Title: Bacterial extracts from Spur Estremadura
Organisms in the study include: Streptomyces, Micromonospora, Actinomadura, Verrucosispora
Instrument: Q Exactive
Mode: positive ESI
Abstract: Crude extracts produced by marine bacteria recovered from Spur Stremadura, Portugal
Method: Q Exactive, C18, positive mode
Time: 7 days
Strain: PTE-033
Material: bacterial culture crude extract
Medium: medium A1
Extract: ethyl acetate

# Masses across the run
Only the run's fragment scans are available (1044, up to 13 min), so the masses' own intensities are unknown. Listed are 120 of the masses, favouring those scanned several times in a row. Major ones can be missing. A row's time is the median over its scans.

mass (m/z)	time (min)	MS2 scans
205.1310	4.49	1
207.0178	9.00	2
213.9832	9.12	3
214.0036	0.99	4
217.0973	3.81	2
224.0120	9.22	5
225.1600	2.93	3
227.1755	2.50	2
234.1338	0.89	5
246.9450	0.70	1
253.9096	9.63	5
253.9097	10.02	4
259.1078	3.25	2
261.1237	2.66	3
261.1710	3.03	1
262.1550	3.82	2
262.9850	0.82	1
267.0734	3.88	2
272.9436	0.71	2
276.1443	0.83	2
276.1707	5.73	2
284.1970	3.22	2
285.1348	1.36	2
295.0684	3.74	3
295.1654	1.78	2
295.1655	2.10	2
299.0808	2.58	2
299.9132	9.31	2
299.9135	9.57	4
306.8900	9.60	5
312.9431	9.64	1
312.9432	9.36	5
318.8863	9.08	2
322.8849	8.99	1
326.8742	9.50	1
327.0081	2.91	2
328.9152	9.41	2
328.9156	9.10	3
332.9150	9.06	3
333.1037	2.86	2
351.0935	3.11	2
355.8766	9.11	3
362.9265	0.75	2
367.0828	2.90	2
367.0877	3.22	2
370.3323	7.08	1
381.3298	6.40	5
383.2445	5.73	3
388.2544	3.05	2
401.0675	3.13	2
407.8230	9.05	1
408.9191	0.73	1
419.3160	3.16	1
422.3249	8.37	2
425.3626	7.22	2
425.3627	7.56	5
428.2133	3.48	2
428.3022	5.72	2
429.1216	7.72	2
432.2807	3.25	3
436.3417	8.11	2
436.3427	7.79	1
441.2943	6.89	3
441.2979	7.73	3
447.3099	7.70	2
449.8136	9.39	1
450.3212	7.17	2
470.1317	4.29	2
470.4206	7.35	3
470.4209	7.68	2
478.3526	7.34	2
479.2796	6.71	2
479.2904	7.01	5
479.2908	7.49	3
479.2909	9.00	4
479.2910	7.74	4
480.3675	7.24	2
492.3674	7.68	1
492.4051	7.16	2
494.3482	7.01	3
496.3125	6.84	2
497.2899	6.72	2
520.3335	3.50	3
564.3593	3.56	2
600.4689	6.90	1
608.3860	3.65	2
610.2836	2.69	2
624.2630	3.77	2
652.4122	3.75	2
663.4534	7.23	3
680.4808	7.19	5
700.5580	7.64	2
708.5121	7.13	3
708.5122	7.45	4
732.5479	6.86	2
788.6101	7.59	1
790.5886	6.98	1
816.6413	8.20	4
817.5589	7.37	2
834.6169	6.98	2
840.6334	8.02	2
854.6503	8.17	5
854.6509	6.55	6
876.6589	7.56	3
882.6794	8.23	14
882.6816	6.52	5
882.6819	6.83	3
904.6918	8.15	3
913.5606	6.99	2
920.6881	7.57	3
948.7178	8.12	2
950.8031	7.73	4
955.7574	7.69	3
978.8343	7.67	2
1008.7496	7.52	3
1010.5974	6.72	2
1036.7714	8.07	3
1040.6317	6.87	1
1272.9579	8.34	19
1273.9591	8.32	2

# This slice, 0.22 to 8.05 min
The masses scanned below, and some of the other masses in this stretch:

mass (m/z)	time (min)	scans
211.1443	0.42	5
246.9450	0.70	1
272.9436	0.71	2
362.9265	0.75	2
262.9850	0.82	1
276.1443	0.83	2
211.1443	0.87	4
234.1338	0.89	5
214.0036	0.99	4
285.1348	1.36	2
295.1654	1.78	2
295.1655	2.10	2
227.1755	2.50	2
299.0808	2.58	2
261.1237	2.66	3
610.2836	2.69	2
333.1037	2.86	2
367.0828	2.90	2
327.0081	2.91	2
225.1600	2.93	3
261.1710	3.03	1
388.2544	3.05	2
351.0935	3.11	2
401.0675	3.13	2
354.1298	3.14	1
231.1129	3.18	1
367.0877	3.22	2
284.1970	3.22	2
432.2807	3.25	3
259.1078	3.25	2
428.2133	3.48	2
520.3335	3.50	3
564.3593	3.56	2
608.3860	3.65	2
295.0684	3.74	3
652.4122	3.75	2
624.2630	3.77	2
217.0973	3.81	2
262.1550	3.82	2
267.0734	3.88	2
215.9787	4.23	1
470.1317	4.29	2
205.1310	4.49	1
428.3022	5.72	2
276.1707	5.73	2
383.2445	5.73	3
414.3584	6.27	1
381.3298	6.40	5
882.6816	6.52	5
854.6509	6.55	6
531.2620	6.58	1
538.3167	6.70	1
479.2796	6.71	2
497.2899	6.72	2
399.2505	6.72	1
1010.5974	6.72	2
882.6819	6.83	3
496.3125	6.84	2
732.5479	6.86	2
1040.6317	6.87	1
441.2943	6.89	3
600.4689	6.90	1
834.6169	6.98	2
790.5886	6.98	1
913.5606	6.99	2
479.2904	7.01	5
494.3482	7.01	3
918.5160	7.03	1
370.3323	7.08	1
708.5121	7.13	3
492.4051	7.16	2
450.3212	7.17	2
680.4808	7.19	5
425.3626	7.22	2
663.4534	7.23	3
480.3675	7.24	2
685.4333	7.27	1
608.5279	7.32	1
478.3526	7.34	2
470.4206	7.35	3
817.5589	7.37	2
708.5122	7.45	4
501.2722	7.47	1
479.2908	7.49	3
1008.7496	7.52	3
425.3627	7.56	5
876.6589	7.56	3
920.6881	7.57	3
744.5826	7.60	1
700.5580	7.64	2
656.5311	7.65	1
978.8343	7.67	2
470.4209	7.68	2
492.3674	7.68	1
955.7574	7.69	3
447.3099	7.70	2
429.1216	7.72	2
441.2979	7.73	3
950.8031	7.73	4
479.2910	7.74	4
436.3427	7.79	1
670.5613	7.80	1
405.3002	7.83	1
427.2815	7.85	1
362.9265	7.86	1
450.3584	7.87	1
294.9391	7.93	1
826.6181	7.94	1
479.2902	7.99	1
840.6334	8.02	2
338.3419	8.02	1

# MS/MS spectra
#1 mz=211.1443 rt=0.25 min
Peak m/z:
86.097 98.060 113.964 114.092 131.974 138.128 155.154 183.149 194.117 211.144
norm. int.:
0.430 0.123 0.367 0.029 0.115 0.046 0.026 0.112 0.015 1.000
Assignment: Ion C11H19N2O2+, likely [M+H]+ of C11H18N2O2; structure open. Estimated probability 0.92. Likely class: Carboxylic acids and derivatives.
Annotated peaks:
  m/z 211.144 C11H19N2O2+ (precursor)
  m/z 183.149 C10H19N2O+ loss of CO
  m/z 155.154 C9H19N2+ loss of C2O2
  m/z 138.128 C9H16N+ loss of C2H3NO2
  m/z 114.092 C6H12NO+ loss of C5H7NO
  m/z 98.060 C5H8NO+
  m/z 86.097 C5H12N+

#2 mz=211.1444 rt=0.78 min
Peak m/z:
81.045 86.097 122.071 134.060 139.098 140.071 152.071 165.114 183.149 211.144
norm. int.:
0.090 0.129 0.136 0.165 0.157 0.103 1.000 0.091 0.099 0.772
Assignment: Ion C11H19N2O2+, likely [M+H]+ of C11H18N2O2; structure open. Estimated probability 0.96. Likely class: Carboxylic acids and derivatives.
Ranked candidates for C11H18N2O2 [M+H]+:
  Cyclo(proline-leucine), CC(C)CC1NC(=O)C2CCCN2C1=O, p=36%
  not listed, p=64%
Annotated peaks:
  m/z 211.144 C11H19N2O2+ (precursor)
  m/z 183.149 C10H19N2O+ loss of CO
  m/z 152.071 C8H10NO2+ loss of C3H9N
  m/z 140.071 C7H10NO2+ loss of C4H9N
  m/z 134.060 C8H8NO+
  m/z 86.097 C5H12N+
  m/z 81.045 C4H5N2+

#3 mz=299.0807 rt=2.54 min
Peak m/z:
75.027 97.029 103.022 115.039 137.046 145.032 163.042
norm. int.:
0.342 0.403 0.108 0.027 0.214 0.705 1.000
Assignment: Likely 5'-Methylthioinosine, CSCC1OC(n2cnc3c(=O)[nH]cnc32)C(O)C1O (C11H14N4O4S, [M+H]+). Estimated probability 0.71. Likely class: 5'-deoxyribonucleosides.
Ranked candidates for C11H14N4O4S [M+H]+:
  5'-Methylthioinosine, CSCC1OC(n2cnc3c(=O)[nH]cnc32)C(O)C1O, p=71%
  CSC1OC(Cn2cnc3c(=O)[nH]cnc32)C(O)C1O, p=3%
  not listed, p=26%
Annotated peaks:
  m/z 163.042 C6H11O3S+ from *C1OC(CSC)C(O)C1O
  m/z 145.032 C6H9O2S+
  m/z 137.046 C5H5N4O+ from *n1cnc2c(=O)[nH]cnc21
  m/z 103.022 C4H7OS+
  m/z 97.029 C5H5O2+
  m/z 75.027 C3H7S+

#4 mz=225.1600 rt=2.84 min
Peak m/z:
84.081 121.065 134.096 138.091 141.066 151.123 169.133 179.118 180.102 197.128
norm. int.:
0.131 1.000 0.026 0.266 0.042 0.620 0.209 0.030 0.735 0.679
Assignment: Ion C12H21N2O2+, likely [M+H]+ of C12H20N2O2; structure open. Estimated probability 0.71.
Ranked candidates for C12H17NO2 [M+NH4]+:
  C4 0 N-Acyl Tyramine, CCCC(=O)NCCc1ccc(O)cc1, p=15%
  not listed, p=85%
Annotated peaks:
  m/z 197.128 C10H17N2O2+ loss of C2H4
  m/z 180.102 C10H14NO2+ loss of C2H7N
  m/z 169.133 C9H17N2O+ loss of C3H4O
  m/z 151.123 C9H15N2+ loss of C3H6O2
  m/z 141.066 C6H9N2O2+ loss of C6H12
  m/z 138.091 C8H12NO+ loss of C4H9NO
  m/z 121.065 C8H9O+
  m/z 84.081 C5H10N+

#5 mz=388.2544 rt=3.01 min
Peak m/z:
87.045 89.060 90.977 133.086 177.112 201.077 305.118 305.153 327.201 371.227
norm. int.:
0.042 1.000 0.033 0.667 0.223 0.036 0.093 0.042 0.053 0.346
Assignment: Octaethylene glycol, OCCOCCOCCOCCOCCOCCOCCOCCO; C16H34O9, [M+NH4]+. No standard was run. Estimated probability 0.90. Likely class: Organooxygen compounds.
Ranked candidates for C16H34O9 [M+NH4]+:
  Octaethylene glycol, OCCOCCOCCOCCOCCOCCOCCOCCO, p=90%
  not listed, p=10%
Annotated peaks:
  m/z 371.227 C16H35O9+ loss of NH3
  m/z 327.201 C14H31O8+ from *OCCOCCOCCOCCOCCOCCOCCO
  m/z 177.112 C8H17O4+ from *CCOCCOCCOCCO
  m/z 133.086 C6H13O3+ from *CCOCCOCCO
  m/z 89.060 C4H9O2+ from *CCOCCO
  m/z 87.045 C4H7O2+

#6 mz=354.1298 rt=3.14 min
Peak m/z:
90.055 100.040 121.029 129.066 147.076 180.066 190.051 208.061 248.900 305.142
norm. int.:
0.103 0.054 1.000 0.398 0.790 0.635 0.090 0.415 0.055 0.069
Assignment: Tentative composition C15H20N3O7+. Estimated probability 0.87.
Annotated peaks:
  m/z 208.061 C10H10NO4+
  m/z 190.051 C10H8NO3+
  m/z 180.066 C9H10NO3+
  m/z 147.076 C5H11N2O3+
  m/z 129.066 C5H9N2O2+
  m/z 121.029 C7H5O2+
  m/z 100.040 C4H6NO2+
  m/z 90.055 C3H8NO2+

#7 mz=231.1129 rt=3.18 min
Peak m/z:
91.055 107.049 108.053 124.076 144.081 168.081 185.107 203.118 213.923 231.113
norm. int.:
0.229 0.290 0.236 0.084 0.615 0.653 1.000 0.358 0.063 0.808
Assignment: The ion is C13H15N2O2+. Estimated probability 0.97.
Ranked candidates for C13H14N2O2 [M+H]+:
  Tetrahydroharman-3-carboxylic acid, CC1NC(C(=O)O)Cc2c1[nH]c1ccccc21, p=7%
  N-[2-(1H-indol-3-yl)ethyl]-2-oxopropanamide, CC(=O)C(=O)NCCc1c[nH]c2ccccc12, p=6%
  not listed, p=87%
Annotated peaks:
  m/z 231.113 C13H15N2O2+ (precursor)
  m/z 203.118 C12H15N2O+ loss of CO
  m/z 185.107 C12H13N2+ loss of CH2O2
  m/z 168.081 C12H10N+ loss of CH5NO2
  m/z 144.081 C10H10N+ loss of C3H5NO2
  m/z 124.076 C7H10NO+
  m/z 107.049 C7H7O+
  m/z 91.055 C7H7+

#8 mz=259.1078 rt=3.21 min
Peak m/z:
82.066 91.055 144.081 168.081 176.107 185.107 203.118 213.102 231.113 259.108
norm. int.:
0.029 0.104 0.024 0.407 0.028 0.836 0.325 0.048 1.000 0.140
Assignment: Ion C14H15N2O3+, likely [M+H]+ of C14H14N2O3; structure open. Estimated probability 0.72.
Ranked candidates for C14H14N2O3 [M+H]+:
  O=C1NC(=Cc2ccccc2)C(=O)N2CC(O)CC12 (in silico), p=19%
  O=C1C(=Cc2ccccc2)NC(=O)C2(O)CCCN12, p=4%
  not listed, p=77%
Annotated peaks:
  m/z 259.108 C14H15N2O3+ (precursor)
  m/z 231.113 C13H15N2O2+ loss of CO
  m/z 213.102 C13H13N2O+ loss of CH2O2
  m/z 203.118 C12H15N2O+ loss of C2O2
  m/z 185.107 C12H13N2+ loss of C2H2O3
  m/z 168.081 C12H10N+ loss of C2H5NO3
  m/z 91.055 C7H7+

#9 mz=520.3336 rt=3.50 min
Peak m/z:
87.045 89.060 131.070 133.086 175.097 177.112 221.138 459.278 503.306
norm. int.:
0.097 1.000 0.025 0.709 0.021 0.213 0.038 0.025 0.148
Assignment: undecaethylene glycol, OCCOCCOCCOCCOCCOCCOCCOCCOCCOCCOCCO; C22H46O12, [M+NH4]+. No standard was run. Estimated probability 0.96. Likely class: Organooxygen compounds.
Ranked candidates for C22H46O12 [M+NH4]+:
  undecaethylene glycol, OCCOCCOCCOCCOCCOCCOCCOCCOCCOCCOCCO, p=96%
  not listed, p=4%
Annotated peaks:
  m/z 503.306 C22H47O12+ loss of NH3
  m/z 177.112 C8H17O4+ from *CCOCCOCCOCCO
  m/z 133.086 C6H13O3+ from *CCOCCOCCO
  m/z 89.060 C4H9O2+ from *CCOCCO
  m/z 87.045 C4H7O2+

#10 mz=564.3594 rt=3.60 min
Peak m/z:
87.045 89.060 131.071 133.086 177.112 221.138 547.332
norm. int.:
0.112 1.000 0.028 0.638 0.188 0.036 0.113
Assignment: dodecaethylene glycol, OCCOCCOCCOCCOCCOCCOCCOCCOCCOCCOCCOCCO; C24H50O13, [M+NH4]+. No standard was run. Estimated probability 0.97. Likely class: Organooxygen compounds.
Ranked candidates for C24H50O13 [M+NH4]+:
  dodecaethylene glycol, OCCOCCOCCOCCOCCOCCOCCOCCOCCOCCOCCOCCO, p=97%
  not listed, p=3%
Annotated peaks:
  m/z 547.332 C24H51O13+ loss of NH3
  m/z 177.112 C8H17O4+ from *CCOCCOCCOCCO
  m/z 133.086 C6H13O3+ from *CCOCCOCCO
  m/z 89.060 C4H9O2+ from *CCOCCO
  m/z 87.045 C4H7O2+

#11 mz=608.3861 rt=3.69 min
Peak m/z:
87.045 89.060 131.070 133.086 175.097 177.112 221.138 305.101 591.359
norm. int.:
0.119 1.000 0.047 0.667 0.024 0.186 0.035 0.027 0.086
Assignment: HO-PEG13-OH, OCCOCCOCCOCCOCCOCCOCCOCCOCCOCCOCCOCCOCCO; C26H54O14, [M+NH4]+. No standard was run. Estimated probability 0.97. Likely class: Organooxygen compounds.
Ranked candidates for C26H54O14 [M+NH4]+:
  HO-PEG13-OH, OCCOCCOCCOCCOCCOCCOCCOCCOCCOCCOCCOCCOCCO, p=97%
  not listed, p=3%
Annotated peaks:
  m/z 591.359 C26H55O14+ loss of NH3
  m/z 177.112 C8H17O4+ from *CCOCCOCCOCCO
  m/z 133.086 C6H13O3+ from *CCOCCOCCO
  m/z 131.070 C6H11O3+
  m/z 89.060 C4H9O2+ from *CCOCCO
  m/z 87.045 C4H7O2+

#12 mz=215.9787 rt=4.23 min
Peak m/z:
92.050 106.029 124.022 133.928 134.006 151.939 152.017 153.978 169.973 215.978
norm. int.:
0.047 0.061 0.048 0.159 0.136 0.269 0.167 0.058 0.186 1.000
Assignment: Likely 2-Benzothiazolesulfonic acid, O=S(=O)(O)c1nc2ccccc2s1 or a close isomer (C7H5NO3S2, [M+H]+). Estimated probability 0.73.
Ranked candidates for C7H5NO3S2 [M+H]+:
  2-Benzothiazolesulfonic acid, O=S(=O)(O)c1nc2ccccc2s1, p=26%
  not listed, p=74%
Annotated peaks:
  m/z 215.978 C7H6NO3S2+ (precursor)
  m/z 169.973 C6H4NOS2+ loss of CH2O2
  m/z 153.978 C6H4NS2+ loss of CH2O3
  m/z 152.017 C7H6NOS+ loss of O2S
  m/z 134.006 C7H4NS+ loss of H2O3S
  m/z 124.022 C6H6NS+ loss of CO3S
  m/z 106.029 C6H4NO+
  m/z 92.050 C6H6N+

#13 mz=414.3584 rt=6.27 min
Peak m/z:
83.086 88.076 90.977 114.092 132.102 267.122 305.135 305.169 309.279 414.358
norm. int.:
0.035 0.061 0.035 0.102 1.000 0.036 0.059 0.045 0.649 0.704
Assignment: The ion is C24H48NO4+. Estimated probability 1.00. Likely class: Fatty Acyls.
Annotated peaks:
  m/z 414.358 C24H48NO4+ (precursor)
  m/z 309.279 C20H37O2+
  m/z 132.102 C6H14NO2+
  m/z 114.092 C6H12NO+
  m/z 88.076 C4H10NO+

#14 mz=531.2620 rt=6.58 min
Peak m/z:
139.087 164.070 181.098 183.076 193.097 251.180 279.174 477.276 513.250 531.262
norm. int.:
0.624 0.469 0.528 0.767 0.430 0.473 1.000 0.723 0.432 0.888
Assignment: Ion C29H40ClN2O5+, likely [M+H]+ of C29H39ClN2O5; structure open. Estimated probability 0.92. Likely class: Prenol lipids.
Ranked candidates for C29H39ClN2O5 [M+H]+:
  capsimycin D, CCC1C(C)CC2C3CC4C=CC(=O)C5=C(O)C(CCCNC(=O)C=CCC4C3C(O)C(Cl)C12)NC5=O, p=25%
  pactamide F, CCC1CC2CC3C4CC=CC(=O)NCCCC5NC(=O)C(=C5O)C(=O)C=CC4CCC3C2C1(O)CCl, p=12%
  not listed, p=63%
Annotated peaks:
  m/z 531.262 C29H40ClN2O5+ (precursor)
  m/z 513.250 C29H38ClN2O4+ loss of H2O
  m/z 477.276 C29H37N2O4+
  m/z 164.070 C9H10NO2+
  m/z 139.087 C7H11N2O+

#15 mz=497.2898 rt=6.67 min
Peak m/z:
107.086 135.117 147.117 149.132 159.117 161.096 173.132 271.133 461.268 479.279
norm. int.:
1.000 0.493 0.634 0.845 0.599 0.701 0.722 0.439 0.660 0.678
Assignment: The ion is C30H41O6+. Estimated probability 0.96.
Annotated peaks:
  m/z 479.279 C30H39O5+ loss of H2O
  m/z 461.268 C30H37O4+ loss of 2 H2O
  m/z 271.133 C17H19O3+
  m/z 173.132 C13H17+
  m/z 161.096 C11H13O+
  m/z 159.117 C12H15+
  m/z 149.132 C11H17+
  m/z 147.117 C11H15+
  m/z 135.117 C10H15+
  m/z 107.086 C8H11+

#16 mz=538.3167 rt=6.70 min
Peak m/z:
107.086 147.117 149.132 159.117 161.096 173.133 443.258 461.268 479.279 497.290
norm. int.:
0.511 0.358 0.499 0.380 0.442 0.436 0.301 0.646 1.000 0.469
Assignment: Tentative composition C32H44NO6+. Another ion of the same compound would help confirm this. Estimated probability 0.88.
Annotated peaks:
  m/z 497.290 C30H41O6+ loss of C2H3N
  m/z 479.279 C30H39O5+ loss of C2H5NO
  m/z 461.268 C30H37O4+ loss of C2H7NO2
  m/z 443.258 C30H35O3+
  m/z 173.133 C13H17+
  m/z 161.096 C11H13O+
  m/z 159.117 C12H15+
  m/z 149.132 C11H17+
  m/z 147.117 C11H15+
  m/z 107.086 C8H11+

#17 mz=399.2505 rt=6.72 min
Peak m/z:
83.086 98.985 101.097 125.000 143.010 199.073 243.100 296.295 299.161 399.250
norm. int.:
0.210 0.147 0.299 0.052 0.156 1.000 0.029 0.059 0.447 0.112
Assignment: Tri(butoxyethyl)phosphate, CCCCOCCOP(=O)(OCCOCCCC)OCCOCCCC; C18H39O7P, [M+H]+. No standard was run. Estimated probability 0.90. Likely class: Organic phosphoric acids and derivatives.
Ranked candidates for C18H39O7P [M+H]+:
  Tri(butoxyethyl)phosphate, CCCCOCCOP(=O)(OCCOCCCC)OCCOCCCC, p=90%
  not listed, p=10%
Annotated peaks:
  m/z 399.250 C18H40O7P+ (precursor)
  m/z 299.161 C12H28O6P+ from *OP(=O)(OCCOCCCC)OCCOCCCC
  m/z 199.073 C6H16O5P+
  m/z 143.010 C2H8O5P+
  m/z 125.000 C2H6O4P+
  m/z 101.097 C6H13O+ from *CCOCCCC
  m/z 98.985 H4O4P+
  m/z 83.086 C6H11+

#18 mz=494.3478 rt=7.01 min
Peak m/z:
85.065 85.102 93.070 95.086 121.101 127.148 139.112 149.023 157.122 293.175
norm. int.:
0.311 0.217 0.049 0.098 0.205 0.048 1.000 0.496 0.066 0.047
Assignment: The ion is C28H48NO6+. Estimated probability 0.98.
Annotated peaks:
  m/z 293.175 C17H25O4+
  m/z 157.122 C9H17O2+
  m/z 149.023 C8H5O3+
  m/z 139.112 C9H15O+
  m/z 127.148 C9H19+
  m/z 121.101 C9H13+
  m/z 95.086 C7H11+
  m/z 93.070 C7H9+
  m/z 85.102 C6H13+
  m/z 85.065 C5H9O+

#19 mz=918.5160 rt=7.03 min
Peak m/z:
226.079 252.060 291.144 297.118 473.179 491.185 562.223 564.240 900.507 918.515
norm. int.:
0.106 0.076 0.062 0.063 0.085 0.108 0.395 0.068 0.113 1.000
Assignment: Tentatively Verucopeptin, CCC(C)CC(C)CC(C)C=C(C)C1OC(O)(C(C)(O)C(=O)NC2C(=O)N3NCCCC3C(=O)N(O)CC(=O)N(C)CC(=O)NCC(=O)N(C)CC(=O)OC2C(C)C)CCC1OC or a related isomer (C43H73N7O13, [M+Na]+). Estimated probability 0.51.
Ranked candidates for C43H73N7O13 [M+Na]+:
  Verucopeptin, CCC(C)CC(C)CC(C)C=C(C)C1OC(O)(C(C)(O)C(=O)NC2C(=O)N3NCCCC3C(=O)N(O)CC(=O)N(C)CC(=O)NCC(=O)N(C)CC(=O)OC2C(C)C)CCC1OC, p=41%
  CCC(C)CC(C)CC(C)C=C(C)C(O)C(CCC(=O)C(C)(O)C(=O)N1C(=O)CN(C)C(=O)CNC(=O)CN(C)C(=O)CN(O)C(=O)C2CCCNN2C(=O)C1C(O)C(C)C)OC, p=8%
  not listed, p=51%
Annotated peaks:
  m/z 918.515 C43H73N7NaO13+ (precursor)
  m/z 900.507 C43H71N7NaO12+ loss of H2O

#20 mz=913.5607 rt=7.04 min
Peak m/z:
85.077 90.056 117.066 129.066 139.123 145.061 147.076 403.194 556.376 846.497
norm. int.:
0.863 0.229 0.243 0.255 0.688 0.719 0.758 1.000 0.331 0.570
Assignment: Appears at about the same time as scan 19, and the two masses fit one molecule, C43H73N7O13, as [M+Na]+ there and [M+NH4]+ here. That would make the ion C43H77N8O13+.
Ranked candidates for C43H73N7O13 [M+NH4]+:
  Verucopeptin, CCC(C)CC(C)CC(C)C=C(C)C1OC(O)(C(C)(O)C(=O)NC2C(=O)N3NCCCC3C(=O)N(O)CC(=O)N(C)CC(=O)NCC(=O)N(C)CC(=O)OC2C(C)C)CCC1OC, p=38%
  not listed, p=62%
Annotated peaks:
  m/z 846.497 C42H68N7O11+
  m/z 147.076 C5H11N2O3+
  m/z 145.061 C5H9N2O3+
  m/z 139.123 C8H15N2+
  m/z 129.066 C5H9N2O2+
  m/z 117.066 C4H9N2O2+
  m/z 90.056 C3H8NO2+
  m/z 85.077 C4H9N2+

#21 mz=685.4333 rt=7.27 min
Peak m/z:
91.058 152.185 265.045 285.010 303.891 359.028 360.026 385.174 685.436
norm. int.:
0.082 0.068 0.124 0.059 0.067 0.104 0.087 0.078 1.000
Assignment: The ion is C42H63NaO4P+. Another ion of the same compound would help confirm this.

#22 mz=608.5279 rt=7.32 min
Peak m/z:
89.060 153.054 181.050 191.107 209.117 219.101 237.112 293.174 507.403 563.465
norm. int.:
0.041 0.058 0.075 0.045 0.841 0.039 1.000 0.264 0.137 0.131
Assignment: Tentative composition C37H70NO5+. Estimated probability 0.59.
Annotated peaks:
  m/z 563.465 C35H63O5+ loss of C2H7N
  m/z 507.403 C31H55O5+
  m/z 293.174 C17H25O4+
  m/z 237.112 C13H17O4+
  m/z 209.117 C12H17O3+
  m/z 191.107 C12H15O2+
  m/z 181.050 C9H9O4+
  m/z 153.054 C8H9O3+

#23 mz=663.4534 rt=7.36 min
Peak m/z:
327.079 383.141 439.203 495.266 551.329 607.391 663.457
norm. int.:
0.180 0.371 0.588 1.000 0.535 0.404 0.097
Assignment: Tris(2,4-di-tert-butylphenyl)phosphate, CC(C)(C)c1ccc(OP(=O)(Oc2ccc(C(C)(C)C)cc2C(C)(C)C)Oc2ccc(C(C)(C)C)cc2C(C)(C)C)c(C(C)(C)C)c1; C42H63O4P, [M+H]+. No standard was run. Estimated probability 0.92. Likely class: Organic phosphoric acids and derivatives.
Ranked candidates for C42H63O4P [M+H]+:
  Tris(2,4-di-tert-butylphenyl)phosphate, CC(C)(C)c1ccc(OP(=O)(Oc2ccc(C(C)(C)C)cc2C(C)(C)C)Oc2ccc(C(C)(C)C)cc2C(C)(C)C)c(C(C)(C)C)c1, p=92%
  not listed, p=8%
Annotated peaks:
  m/z 663.457 C42H64O4P+ (precursor)
  m/z 607.391 C38H56O4P+ loss of C4H8
  m/z 551.329 C34H48O4P+
  m/z 495.266 C30H40O4P+
  m/z 439.203 C26H32O4P+
  m/z 383.141 C22H24O4P+

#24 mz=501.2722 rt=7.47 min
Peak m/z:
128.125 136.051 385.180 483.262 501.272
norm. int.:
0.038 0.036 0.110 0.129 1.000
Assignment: Likely Ikarugamycin, CCC1C(C)CC2C1C=CC1C3CC=CC(=O)NCCCc4[nH]c(O)c(c4O)C(=O)C=CC3CC12 (C29H38N2O4, [M+Na]+). Another ion of the same compound would help confirm this. Estimated probability 0.78.
Annotated peaks:
  m/z 501.272 C29H38N2NaO4+ (precursor)
  m/z 483.262 C29H36N2NaO3+ loss of H2O

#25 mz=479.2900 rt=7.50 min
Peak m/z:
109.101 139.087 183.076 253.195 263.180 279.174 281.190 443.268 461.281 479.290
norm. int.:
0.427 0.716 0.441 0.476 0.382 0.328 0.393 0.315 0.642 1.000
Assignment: Elutes with scan 24, and together they fit one molecule, C29H38N2O4, as [M+Na]+ there and [M+H]+ here. Likely Ikarugamycin, CCC1C(C)CC2C1C=CC1C3CC=CC(=O)NCCCc4[nH]c(O)c(c4O)C(=O)C=CC3CC12 (C29H38N2O4, [M+H]+). Estimated probability 0.83.
Ranked candidates for C29H38N2O4 [M+H]+:
  Ikarugamycin, CCC1C(C)CC2C1C=CC1C3CC=CC(=O)NCCCc4[nH]c(O)c(c4O)C(=O)C=CC3CC12, p=83%
  pactamide C, CCC1CC2CC3C=CC=CC(=O)NCCCC4NC(=O)C(=C4O)C(=O)C=CC=CCC3C2C1C, p=5%
  not listed, p=12%
Annotated peaks:
  m/z 479.290 C29H39N2O4+ (precursor)
  m/z 461.281 C29H37N2O3+ loss of H2O
  m/z 443.268 C29H35N2O2+ loss of 2 H2O
  m/z 281.190 C20H25O+
  m/z 279.174 C20H23O+
  m/z 263.180 C20H23+
  m/z 253.195 C19H25+
  m/z 183.076 C8H11N2O3+
  m/z 139.087 C7H11N2O+
  m/z 109.101 C8H13+

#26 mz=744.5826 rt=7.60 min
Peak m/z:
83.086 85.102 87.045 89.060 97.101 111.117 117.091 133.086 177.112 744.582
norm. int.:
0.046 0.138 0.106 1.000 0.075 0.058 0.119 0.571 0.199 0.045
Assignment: Tentatively CCCCCCCCCCCCCCCCOCCOCCOCCOCCOCCOCCOCCOCCOCCOCCOCCO or a related isomer (C38H78O12, [M+NH4]+). Estimated probability 0.62.
Annotated peaks:
  m/z 744.582 C38H82NO12+ (precursor)
  m/z 177.112 C8H17O4+
  m/z 133.086 C6H13O3+
  m/z 117.091 C6H13O2+
  m/z 111.117 C8H15+
  m/z 97.101 C7H13+
  m/z 89.060 C4H9O2+
  m/z 87.045 C4H7O2+
  m/z 85.102 C6H13+
  m/z 83.086 C6H11+

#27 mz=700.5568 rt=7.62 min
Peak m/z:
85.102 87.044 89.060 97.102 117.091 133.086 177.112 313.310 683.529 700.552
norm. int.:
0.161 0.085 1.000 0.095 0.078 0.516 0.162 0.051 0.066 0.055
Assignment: Tentatively CCCCCCCCCCCCCCCCOCCOCCOCCOCCOCCOCCOCCOCCOCCOCCO or a related isomer (C36H74O11, [M+NH4]+). Estimated probability 0.50. Likely class: Organooxygen compounds.
Annotated peaks:
  m/z 700.552 C36H78NO11+ (precursor)
  m/z 683.529 C36H75O11+ loss of NH3
  m/z 313.310 C20H41O2+
  m/z 177.112 C8H17O4+
  m/z 133.086 C6H13O3+
  m/z 117.091 C6H13O2+
  m/z 97.102 C7H13+
  m/z 89.060 C4H9O2+
  m/z 87.044 C4H7O2+
  m/z 85.102 C6H13+

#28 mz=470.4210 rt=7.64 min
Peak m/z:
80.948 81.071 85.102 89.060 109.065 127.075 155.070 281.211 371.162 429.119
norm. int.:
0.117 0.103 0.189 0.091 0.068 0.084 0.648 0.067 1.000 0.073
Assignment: Tentative composition C28H56NO4+.

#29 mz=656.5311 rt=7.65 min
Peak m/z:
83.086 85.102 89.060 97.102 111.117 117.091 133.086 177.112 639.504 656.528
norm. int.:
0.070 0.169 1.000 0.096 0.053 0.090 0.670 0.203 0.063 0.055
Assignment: Tentatively CCCCCCCCCCCCCCCCOCCOCCOCCOCCOCCOCCOCCOCCOCCO or a related isomer (C34H70O10, [M+NH4]+). Estimated probability 0.67.
Annotated peaks:
  m/z 656.528 C34H74NO10+ (precursor)
  m/z 639.504 C34H71O10+ loss of NH3
  m/z 117.091 C6H13O2+
  m/z 111.117 C8H15+
  m/z 97.102 C7H13+
  m/z 85.102 C6H13+
  m/z 83.086 C6H11+

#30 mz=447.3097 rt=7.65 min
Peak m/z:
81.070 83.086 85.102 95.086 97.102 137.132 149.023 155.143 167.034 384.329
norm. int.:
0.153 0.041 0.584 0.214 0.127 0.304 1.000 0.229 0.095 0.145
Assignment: Ion C27H43O5+, likely [M+H]+ of C27H42O5; structure open. Estimated probability 0.73.
Annotated peaks:
  m/z 167.034 C8H7O4+
  m/z 155.143 C10H19O+
  m/z 149.023 C8H5O3+
  m/z 137.132 C10H17+
  m/z 97.102 C7H13+
  m/z 95.086 C7H11+
  m/z 85.102 C6H13+
  m/z 83.086 C6H11+
  m/z 81.070 C6H9+

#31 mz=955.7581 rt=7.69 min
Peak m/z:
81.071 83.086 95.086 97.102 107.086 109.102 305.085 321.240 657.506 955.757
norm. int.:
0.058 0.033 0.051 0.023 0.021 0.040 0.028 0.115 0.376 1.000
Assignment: Tentative composition C57H104NaO9+.
Annotated peaks:
  m/z 955.757 C57H104NaO9+ (precursor)
  m/z 109.102 C8H13+
  m/z 107.086 C8H11+
  m/z 97.102 C7H13+
  m/z 95.086 C7H11+
  m/z 83.086 C6H11+
  m/z 81.071 C6H9+

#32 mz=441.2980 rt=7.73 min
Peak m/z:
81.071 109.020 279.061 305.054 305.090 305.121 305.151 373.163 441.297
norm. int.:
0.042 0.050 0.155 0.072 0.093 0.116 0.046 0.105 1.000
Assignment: Tentative composition C26H42NaO4+. This scan alone may not settle the call.

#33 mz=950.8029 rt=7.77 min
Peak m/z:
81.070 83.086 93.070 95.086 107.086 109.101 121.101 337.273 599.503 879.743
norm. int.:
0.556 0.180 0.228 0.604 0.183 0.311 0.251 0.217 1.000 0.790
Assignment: Tentative composition C57H108NO9+. Estimated probability 0.75.
Annotated peaks:
  m/z 879.743 C57H99O6+
  m/z 337.273 C21H37O3+
  m/z 121.101 C9H13+
  m/z 109.101 C8H13+
  m/z 107.086 C8H11+
  m/z 95.086 C7H11+
  m/z 93.070 C7H9+
  m/z 83.086 C6H11+
  m/z 81.070 C6H9+

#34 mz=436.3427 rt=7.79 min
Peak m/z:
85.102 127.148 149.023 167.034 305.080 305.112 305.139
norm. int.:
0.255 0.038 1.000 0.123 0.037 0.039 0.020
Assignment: Ion C26H46NO4+, likely [M+NH4]+ of C26H42O4; structure open. Estimated probability 0.87. Likely class: Benzene and substituted derivatives.
Annotated peaks:
  m/z 167.034 C8H7O4+
  m/z 149.023 C8H5O3+
  m/z 85.102 C6H13+

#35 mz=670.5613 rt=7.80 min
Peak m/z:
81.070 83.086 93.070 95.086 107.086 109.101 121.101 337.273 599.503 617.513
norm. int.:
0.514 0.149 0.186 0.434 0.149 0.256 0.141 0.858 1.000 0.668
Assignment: Ion C39H76NO7+, likely [M+NH4]+ of C39H72O7; structure open. Estimated probability 0.96.
Annotated peaks:
  m/z 617.513 C39H69O5+ loss of 2 H2O + NH3
  m/z 599.503 C39H67O4+
  m/z 337.273 C21H37O3+
  m/z 121.101 C9H13+
  m/z 109.101 C8H13+
  m/z 107.086 C8H11+
  m/z 95.086 C7H11+
  m/z 93.070 C7H9+
  m/z 83.086 C6H11+
  m/z 81.070 C6H9+

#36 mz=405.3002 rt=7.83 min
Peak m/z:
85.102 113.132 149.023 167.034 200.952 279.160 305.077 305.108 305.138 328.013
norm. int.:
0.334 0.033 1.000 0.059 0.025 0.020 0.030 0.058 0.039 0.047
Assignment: Tentatively 2-O-(6-methylheptyl) 1-O-nonyl benzene-1,2-dicarboxylate, CCCCCCCCCOC(=O)c1ccccc1C(=O)OCCCCCC(C)C or a related isomer (C25H40O4, [M+H]+). Estimated probability 0.52. Likely class: Benzene and substituted derivatives.
Annotated peaks:
  m/z 167.034 C8H7O4+
  m/z 149.023 C8H5O3+
  m/z 85.102 C6H13+

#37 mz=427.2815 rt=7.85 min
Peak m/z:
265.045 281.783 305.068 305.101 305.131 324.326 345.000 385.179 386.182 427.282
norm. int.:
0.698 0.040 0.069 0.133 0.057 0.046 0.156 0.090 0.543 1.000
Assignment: Elutes with scan 36, and together they fit one molecule, C25H40O4, as [M+H]+ there and [M+Na]+ here. That would make the ion C25H40NaO4+.

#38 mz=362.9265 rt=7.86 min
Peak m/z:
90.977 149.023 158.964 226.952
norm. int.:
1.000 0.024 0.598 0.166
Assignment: Reads as salt cluster ion. Estimated probability 0.94.

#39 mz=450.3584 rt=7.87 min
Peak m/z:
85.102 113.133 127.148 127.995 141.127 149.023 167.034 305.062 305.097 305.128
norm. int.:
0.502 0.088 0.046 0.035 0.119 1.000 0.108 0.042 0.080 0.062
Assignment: Tentative composition C27H48NO4+. This scan alone may not settle the call. Estimated probability 0.76.
Annotated peaks:
  m/z 167.034 C8H7O4+
  m/z 149.023 C8H5O3+
  m/z 141.127 C9H17O+
  m/z 127.148 C9H19+
  m/z 113.133 C8H17+
  m/z 85.102 C6H13+

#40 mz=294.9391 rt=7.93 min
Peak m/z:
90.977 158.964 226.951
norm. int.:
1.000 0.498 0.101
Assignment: Reads as salt cluster ion. Estimated probability 0.80.

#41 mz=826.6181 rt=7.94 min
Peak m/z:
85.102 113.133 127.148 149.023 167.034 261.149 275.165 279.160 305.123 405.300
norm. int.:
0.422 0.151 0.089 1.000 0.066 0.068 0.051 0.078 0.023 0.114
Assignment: Ion C50H84NO8+, likely [2M+NH4]+ of C25H40O4; structure open. Another ion of the same compound would help confirm this. Estimated probability 0.79.
Annotated peaks:
  m/z 405.300 C25H41O4+
  m/z 279.160 C16H23O4+
  m/z 275.165 C17H23O3+
  m/z 261.149 C16H21O3+
  m/z 167.034 C8H7O4+
  m/z 149.023 C8H5O3+
  m/z 127.148 C9H19+
  m/z 113.133 C8H17+
  m/z 85.102 C6H13+

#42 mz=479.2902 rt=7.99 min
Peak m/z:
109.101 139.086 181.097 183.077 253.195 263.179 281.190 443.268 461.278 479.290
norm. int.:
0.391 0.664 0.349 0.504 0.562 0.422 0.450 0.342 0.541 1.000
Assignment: Likely Ikarugamycin, CCC1C(C)CC2C1C=CC1C3CC=CC(=O)NCCCc4[nH]c(O)c(c4O)C(=O)C=CC3CC12 (C29H38N2O4, [M+H]+). Estimated probability 0.82.
Ranked candidates for C29H38N2O4 [M+H]+:
  Ikarugamycin, CCC1C(C)CC2C1C=CC1C3CC=CC(=O)NCCCc4[nH]c(O)c(c4O)C(=O)C=CC3CC12, p=82%
  pactamide C, CCC1CC2CC3C=CC=CC(=O)NCCCC4NC(=O)C(=C4O)C(=O)C=CC=CCC3C2C1C, p=5%
  not listed, p=13%
Annotated peaks:
  m/z 479.290 C29H39N2O4+ (precursor)
  m/z 461.278 C29H37N2O3+ loss of H2O
  m/z 443.268 C29H35N2O2+ loss of 2 H2O
  m/z 281.190 C20H25O+
  m/z 263.179 C20H23+
  m/z 253.195 C19H25+
  m/z 183.077 C8H11N2O3+
  m/z 181.097 C9H13N2O2+
  m/z 139.086 C7H11N2O+
  m/z 109.101 C8H13+

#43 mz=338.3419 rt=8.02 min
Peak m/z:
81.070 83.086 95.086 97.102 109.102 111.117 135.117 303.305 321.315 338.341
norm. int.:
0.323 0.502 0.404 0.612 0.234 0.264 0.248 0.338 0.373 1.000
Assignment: Ion C22H44NO+, likely [M+H]+ of C22H43NO; structure open. Estimated probability 0.98. Likely class: Fatty Acyls.
Annotated peaks:
  m/z 338.341 C22H44NO+ (precursor)
  m/z 321.315 C22H41O+ loss of NH3
  m/z 303.305 C22H39+ loss of H2O + NH3
  m/z 135.117 C10H15+
  m/z 111.117 C8H15+
  m/z 109.102 C8H13+
  m/z 97.102 C7H13+
  m/z 95.086 C7H11+
  m/z 83.086 C6H11+
  m/z 81.070 C6H9+

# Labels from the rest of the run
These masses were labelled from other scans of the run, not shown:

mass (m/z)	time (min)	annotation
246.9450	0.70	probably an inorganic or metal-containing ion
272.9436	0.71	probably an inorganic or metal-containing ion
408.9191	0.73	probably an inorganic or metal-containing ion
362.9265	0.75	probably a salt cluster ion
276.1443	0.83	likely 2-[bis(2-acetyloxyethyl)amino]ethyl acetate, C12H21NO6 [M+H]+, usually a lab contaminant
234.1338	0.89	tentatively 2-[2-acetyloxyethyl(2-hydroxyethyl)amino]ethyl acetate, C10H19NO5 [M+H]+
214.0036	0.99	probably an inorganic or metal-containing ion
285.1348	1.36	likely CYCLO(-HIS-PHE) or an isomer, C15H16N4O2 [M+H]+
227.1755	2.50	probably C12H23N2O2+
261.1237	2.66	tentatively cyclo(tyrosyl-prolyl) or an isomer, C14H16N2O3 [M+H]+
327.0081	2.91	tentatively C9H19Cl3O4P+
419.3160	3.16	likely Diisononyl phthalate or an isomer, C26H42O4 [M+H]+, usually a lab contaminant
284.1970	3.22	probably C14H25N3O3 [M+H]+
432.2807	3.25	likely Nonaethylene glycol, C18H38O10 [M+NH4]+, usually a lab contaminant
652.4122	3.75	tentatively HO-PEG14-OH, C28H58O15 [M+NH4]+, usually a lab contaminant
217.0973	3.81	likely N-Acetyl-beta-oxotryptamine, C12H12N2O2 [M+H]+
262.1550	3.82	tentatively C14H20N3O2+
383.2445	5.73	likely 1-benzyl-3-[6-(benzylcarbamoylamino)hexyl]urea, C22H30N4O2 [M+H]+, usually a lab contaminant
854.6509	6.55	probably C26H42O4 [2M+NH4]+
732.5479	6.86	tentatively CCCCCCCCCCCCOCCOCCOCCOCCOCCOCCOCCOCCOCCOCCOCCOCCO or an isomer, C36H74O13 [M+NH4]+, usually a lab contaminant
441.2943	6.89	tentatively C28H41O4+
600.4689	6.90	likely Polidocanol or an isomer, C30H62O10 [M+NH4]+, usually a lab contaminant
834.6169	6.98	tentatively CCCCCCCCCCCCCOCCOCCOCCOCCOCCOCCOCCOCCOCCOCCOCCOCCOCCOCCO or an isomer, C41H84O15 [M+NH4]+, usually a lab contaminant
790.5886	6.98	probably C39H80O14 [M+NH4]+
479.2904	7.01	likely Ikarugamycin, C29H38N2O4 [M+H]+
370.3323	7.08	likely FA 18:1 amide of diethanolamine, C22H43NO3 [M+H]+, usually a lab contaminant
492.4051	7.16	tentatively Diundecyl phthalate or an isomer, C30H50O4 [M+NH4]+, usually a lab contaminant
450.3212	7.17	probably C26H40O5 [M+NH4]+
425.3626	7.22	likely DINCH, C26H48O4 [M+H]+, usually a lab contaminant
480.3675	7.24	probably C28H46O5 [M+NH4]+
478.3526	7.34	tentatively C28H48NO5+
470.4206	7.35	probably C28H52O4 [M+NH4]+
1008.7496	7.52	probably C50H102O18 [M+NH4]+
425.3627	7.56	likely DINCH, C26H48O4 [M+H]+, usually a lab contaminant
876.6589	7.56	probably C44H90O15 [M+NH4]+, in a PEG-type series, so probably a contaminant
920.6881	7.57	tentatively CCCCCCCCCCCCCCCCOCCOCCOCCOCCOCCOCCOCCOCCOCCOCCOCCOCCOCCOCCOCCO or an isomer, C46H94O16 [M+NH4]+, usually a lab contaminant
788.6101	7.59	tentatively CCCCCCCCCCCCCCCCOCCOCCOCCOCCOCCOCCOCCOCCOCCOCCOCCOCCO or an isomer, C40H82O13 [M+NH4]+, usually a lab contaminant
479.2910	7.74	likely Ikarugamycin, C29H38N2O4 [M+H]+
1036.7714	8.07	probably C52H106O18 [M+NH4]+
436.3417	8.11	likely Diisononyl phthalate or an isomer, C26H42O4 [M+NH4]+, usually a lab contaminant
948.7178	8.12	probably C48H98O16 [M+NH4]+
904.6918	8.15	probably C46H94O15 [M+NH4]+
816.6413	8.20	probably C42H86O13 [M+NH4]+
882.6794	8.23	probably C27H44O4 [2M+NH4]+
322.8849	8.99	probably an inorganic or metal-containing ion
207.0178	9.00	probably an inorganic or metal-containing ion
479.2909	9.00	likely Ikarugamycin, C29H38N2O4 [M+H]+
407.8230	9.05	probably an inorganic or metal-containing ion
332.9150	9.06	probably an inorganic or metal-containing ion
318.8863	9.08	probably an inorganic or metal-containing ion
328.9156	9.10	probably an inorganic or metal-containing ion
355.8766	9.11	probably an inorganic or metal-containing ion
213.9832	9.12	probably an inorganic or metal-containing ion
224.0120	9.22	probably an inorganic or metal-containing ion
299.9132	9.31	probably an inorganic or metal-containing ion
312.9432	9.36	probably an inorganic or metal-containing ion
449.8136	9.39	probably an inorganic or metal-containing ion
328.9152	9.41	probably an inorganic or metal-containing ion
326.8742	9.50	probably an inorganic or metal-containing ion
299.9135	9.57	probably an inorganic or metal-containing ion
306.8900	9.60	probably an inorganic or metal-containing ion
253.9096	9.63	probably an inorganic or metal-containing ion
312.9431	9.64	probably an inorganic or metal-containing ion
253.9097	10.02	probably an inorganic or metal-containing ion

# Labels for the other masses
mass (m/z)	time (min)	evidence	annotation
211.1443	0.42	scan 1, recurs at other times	probably C11H18N2O2 [M+H]+ (perhaps background, or a peak's tail)
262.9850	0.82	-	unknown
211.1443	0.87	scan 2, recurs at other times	probably C11H18N2O2 [M+H]+ (perhaps background, or a peak's tail)
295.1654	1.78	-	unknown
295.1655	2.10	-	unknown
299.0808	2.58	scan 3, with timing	likely 5'-Methylthioinosine, C11H14N4O4S [M+H]+, though it may just be [M+K]+ of the molecule that gives 261.1237 (tentatively cyclo(tyrosyl-prolyl) or an isomer)
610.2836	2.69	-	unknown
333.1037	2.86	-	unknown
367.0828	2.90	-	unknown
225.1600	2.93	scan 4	probably C12H20N2O2 [M+H]+
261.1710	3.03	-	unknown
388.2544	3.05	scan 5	Octaethylene glycol, C16H34O9 [M+NH4]+, usually a lab contaminant
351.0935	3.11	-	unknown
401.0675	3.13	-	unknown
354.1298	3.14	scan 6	tentatively C15H20N3O7+
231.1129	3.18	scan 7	C13H15N2O2+
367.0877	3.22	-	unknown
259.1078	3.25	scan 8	probably C14H14N2O3 [M+H]+
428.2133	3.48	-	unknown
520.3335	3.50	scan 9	undecaethylene glycol, C22H46O12 [M+NH4]+, usually a lab contaminant
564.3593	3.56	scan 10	dodecaethylene glycol, C24H50O13 [M+NH4]+, usually a lab contaminant
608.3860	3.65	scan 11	HO-PEG13-OH, C26H54O14 [M+NH4]+, usually a lab contaminant
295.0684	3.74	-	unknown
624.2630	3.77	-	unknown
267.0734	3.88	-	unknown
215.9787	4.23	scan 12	likely 2-Benzothiazolesulfonic acid or an isomer, C7H5NO3S2 [M+H]+, usually a lab contaminant
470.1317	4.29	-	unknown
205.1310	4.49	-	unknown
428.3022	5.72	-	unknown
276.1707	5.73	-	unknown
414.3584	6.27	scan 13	C24H48NO4+
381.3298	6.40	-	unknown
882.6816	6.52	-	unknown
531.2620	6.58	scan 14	probably C29H39ClN2O5 [M+H]+
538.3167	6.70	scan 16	tentatively C32H44NO6+
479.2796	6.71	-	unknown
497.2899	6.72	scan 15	C30H41O6+
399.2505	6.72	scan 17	Tri(butoxyethyl)phosphate, C18H39O7P [M+H]+, usually a lab contaminant
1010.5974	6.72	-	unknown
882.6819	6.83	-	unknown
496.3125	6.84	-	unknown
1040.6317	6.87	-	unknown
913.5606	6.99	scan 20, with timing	probably [M+NH4]+ of the molecule that gives 918.5160 (tentatively Verucopeptin or an isomer)
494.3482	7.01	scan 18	C28H48NO6+
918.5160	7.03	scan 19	tentatively Verucopeptin or an isomer, C43H73N7O13 [M+Na]+
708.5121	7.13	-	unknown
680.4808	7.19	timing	probably [M+NH4]+ of the molecule that gives 663.4534 (Tris(2,4-di-tert-butylphenyl)phosphate), usually a lab contaminant
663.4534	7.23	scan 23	Tris(2,4-di-tert-butylphenyl)phosphate, C42H63O4P [M+H]+, usually a lab contaminant
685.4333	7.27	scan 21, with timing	probably [M+Na]+ of the molecule that gives 663.4534 (Tris(2,4-di-tert-butylphenyl)phosphate), usually a lab contaminant
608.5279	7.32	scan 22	tentatively C37H70NO5+
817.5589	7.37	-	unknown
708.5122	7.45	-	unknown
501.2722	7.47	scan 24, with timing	probably [M+Na]+ of the molecule that gives 479.2908 (likely Ikarugamycin)
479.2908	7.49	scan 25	likely Ikarugamycin, C29H38N2O4 [M+H]+
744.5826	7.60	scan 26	tentatively CCCCCCCCCCCCCCCCOCCOCCOCCOCCOCCOCCOCCOCCOCCOCCOCCO or an isomer, C38H78O12 [M+NH4]+, usually a lab contaminant
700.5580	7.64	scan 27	tentatively CCCCCCCCCCCCCCCCOCCOCCOCCOCCOCCOCCOCCOCCOCCOCCO or an isomer, C36H74O11 [M+NH4]+, usually a lab contaminant
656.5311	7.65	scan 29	tentatively CCCCCCCCCCCCCCCCOCCOCCOCCOCCOCCOCCOCCOCCOCCO or an isomer, C34H70O10 [M+NH4]+, usually a lab contaminant
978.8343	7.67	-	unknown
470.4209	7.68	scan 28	tentatively C28H56NO4+
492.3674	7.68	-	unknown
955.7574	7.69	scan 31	tentatively C57H104NaO9+
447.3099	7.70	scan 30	probably C27H42O5 [M+H]+
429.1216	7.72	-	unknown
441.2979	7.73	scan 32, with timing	probably [M+Na]+ of the molecule that gives 436.3427 (C26H42O4)
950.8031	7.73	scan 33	tentatively C57H108NO9+
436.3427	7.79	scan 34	probably C26H42O4 [M+NH4]+
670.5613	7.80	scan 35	probably C39H72O7 [M+NH4]+
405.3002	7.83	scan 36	tentatively 2-O-(6-methylheptyl) 1-O-nonyl benzene-1,2-dicarboxylate or an isomer, C25H40O4 [M+H]+, usually a lab contaminant
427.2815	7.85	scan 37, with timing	probably [M+Na]+ of the molecule that gives 405.3002 (C25H40O4), usually a lab contaminant
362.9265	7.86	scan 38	probably a salt cluster ion
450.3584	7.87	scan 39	tentatively C27H48NO4+
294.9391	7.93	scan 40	probably a salt cluster ion
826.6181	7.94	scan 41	probably C25H40O4 [2M+NH4]+
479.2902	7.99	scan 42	likely Ikarugamycin, C29H38N2O4 [M+H]+
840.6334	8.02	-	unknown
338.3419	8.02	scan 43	probably C22H43NO [M+H]+
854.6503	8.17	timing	probably [2M+NH4]+ of the molecule that gives 436.3417 (likely Diisononyl phthalate or an isomer), usually a lab contaminant
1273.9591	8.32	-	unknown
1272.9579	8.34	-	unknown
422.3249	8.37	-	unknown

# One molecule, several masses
- At 7.03 min, 2 masses probably come from one molecule, tentatively Verucopeptin or an isomer (C43H73N7O13): 918.5160 [M+Na]+ and 913.5606 [M+NH4]+.
- At 7.23 min, 3 masses probably come from one molecule, Tris(2,4-di-tert-butylphenyl)phosphate (C42H63O4P), usually a lab contaminant: 663.4534 [M+H]+, 685.4333 [M+Na]+ and 680.4808 [M+NH4]+.
- At 7.49 min, 2 masses probably come from one molecule, likely Ikarugamycin (C29H38N2O4): 479.2908 [M+H]+ and 501.2722 [M+Na]+.
- At 7.79 min, 2 masses probably come from one molecule, C26H42O4: 436.3427 [M+NH4]+ and 441.2979 [M+Na]+.
- At 7.83 min, 2 masses probably come from one molecule, tentatively 2-O-(6-methylheptyl) 1-O-nonyl benzene-1,2-dicarboxylate or an isomer (C25H40O4), usually a lab contaminant: 405.3002 [M+H]+ and 427.2815 [M+Na]+.
- At 8.11 min, 2 masses probably come from one molecule, likely Diisononyl phthalate or an isomer (C26H42O4), usually a lab contaminant: 436.3417 [M+NH4]+ and 854.6503 [2M+NH4]+.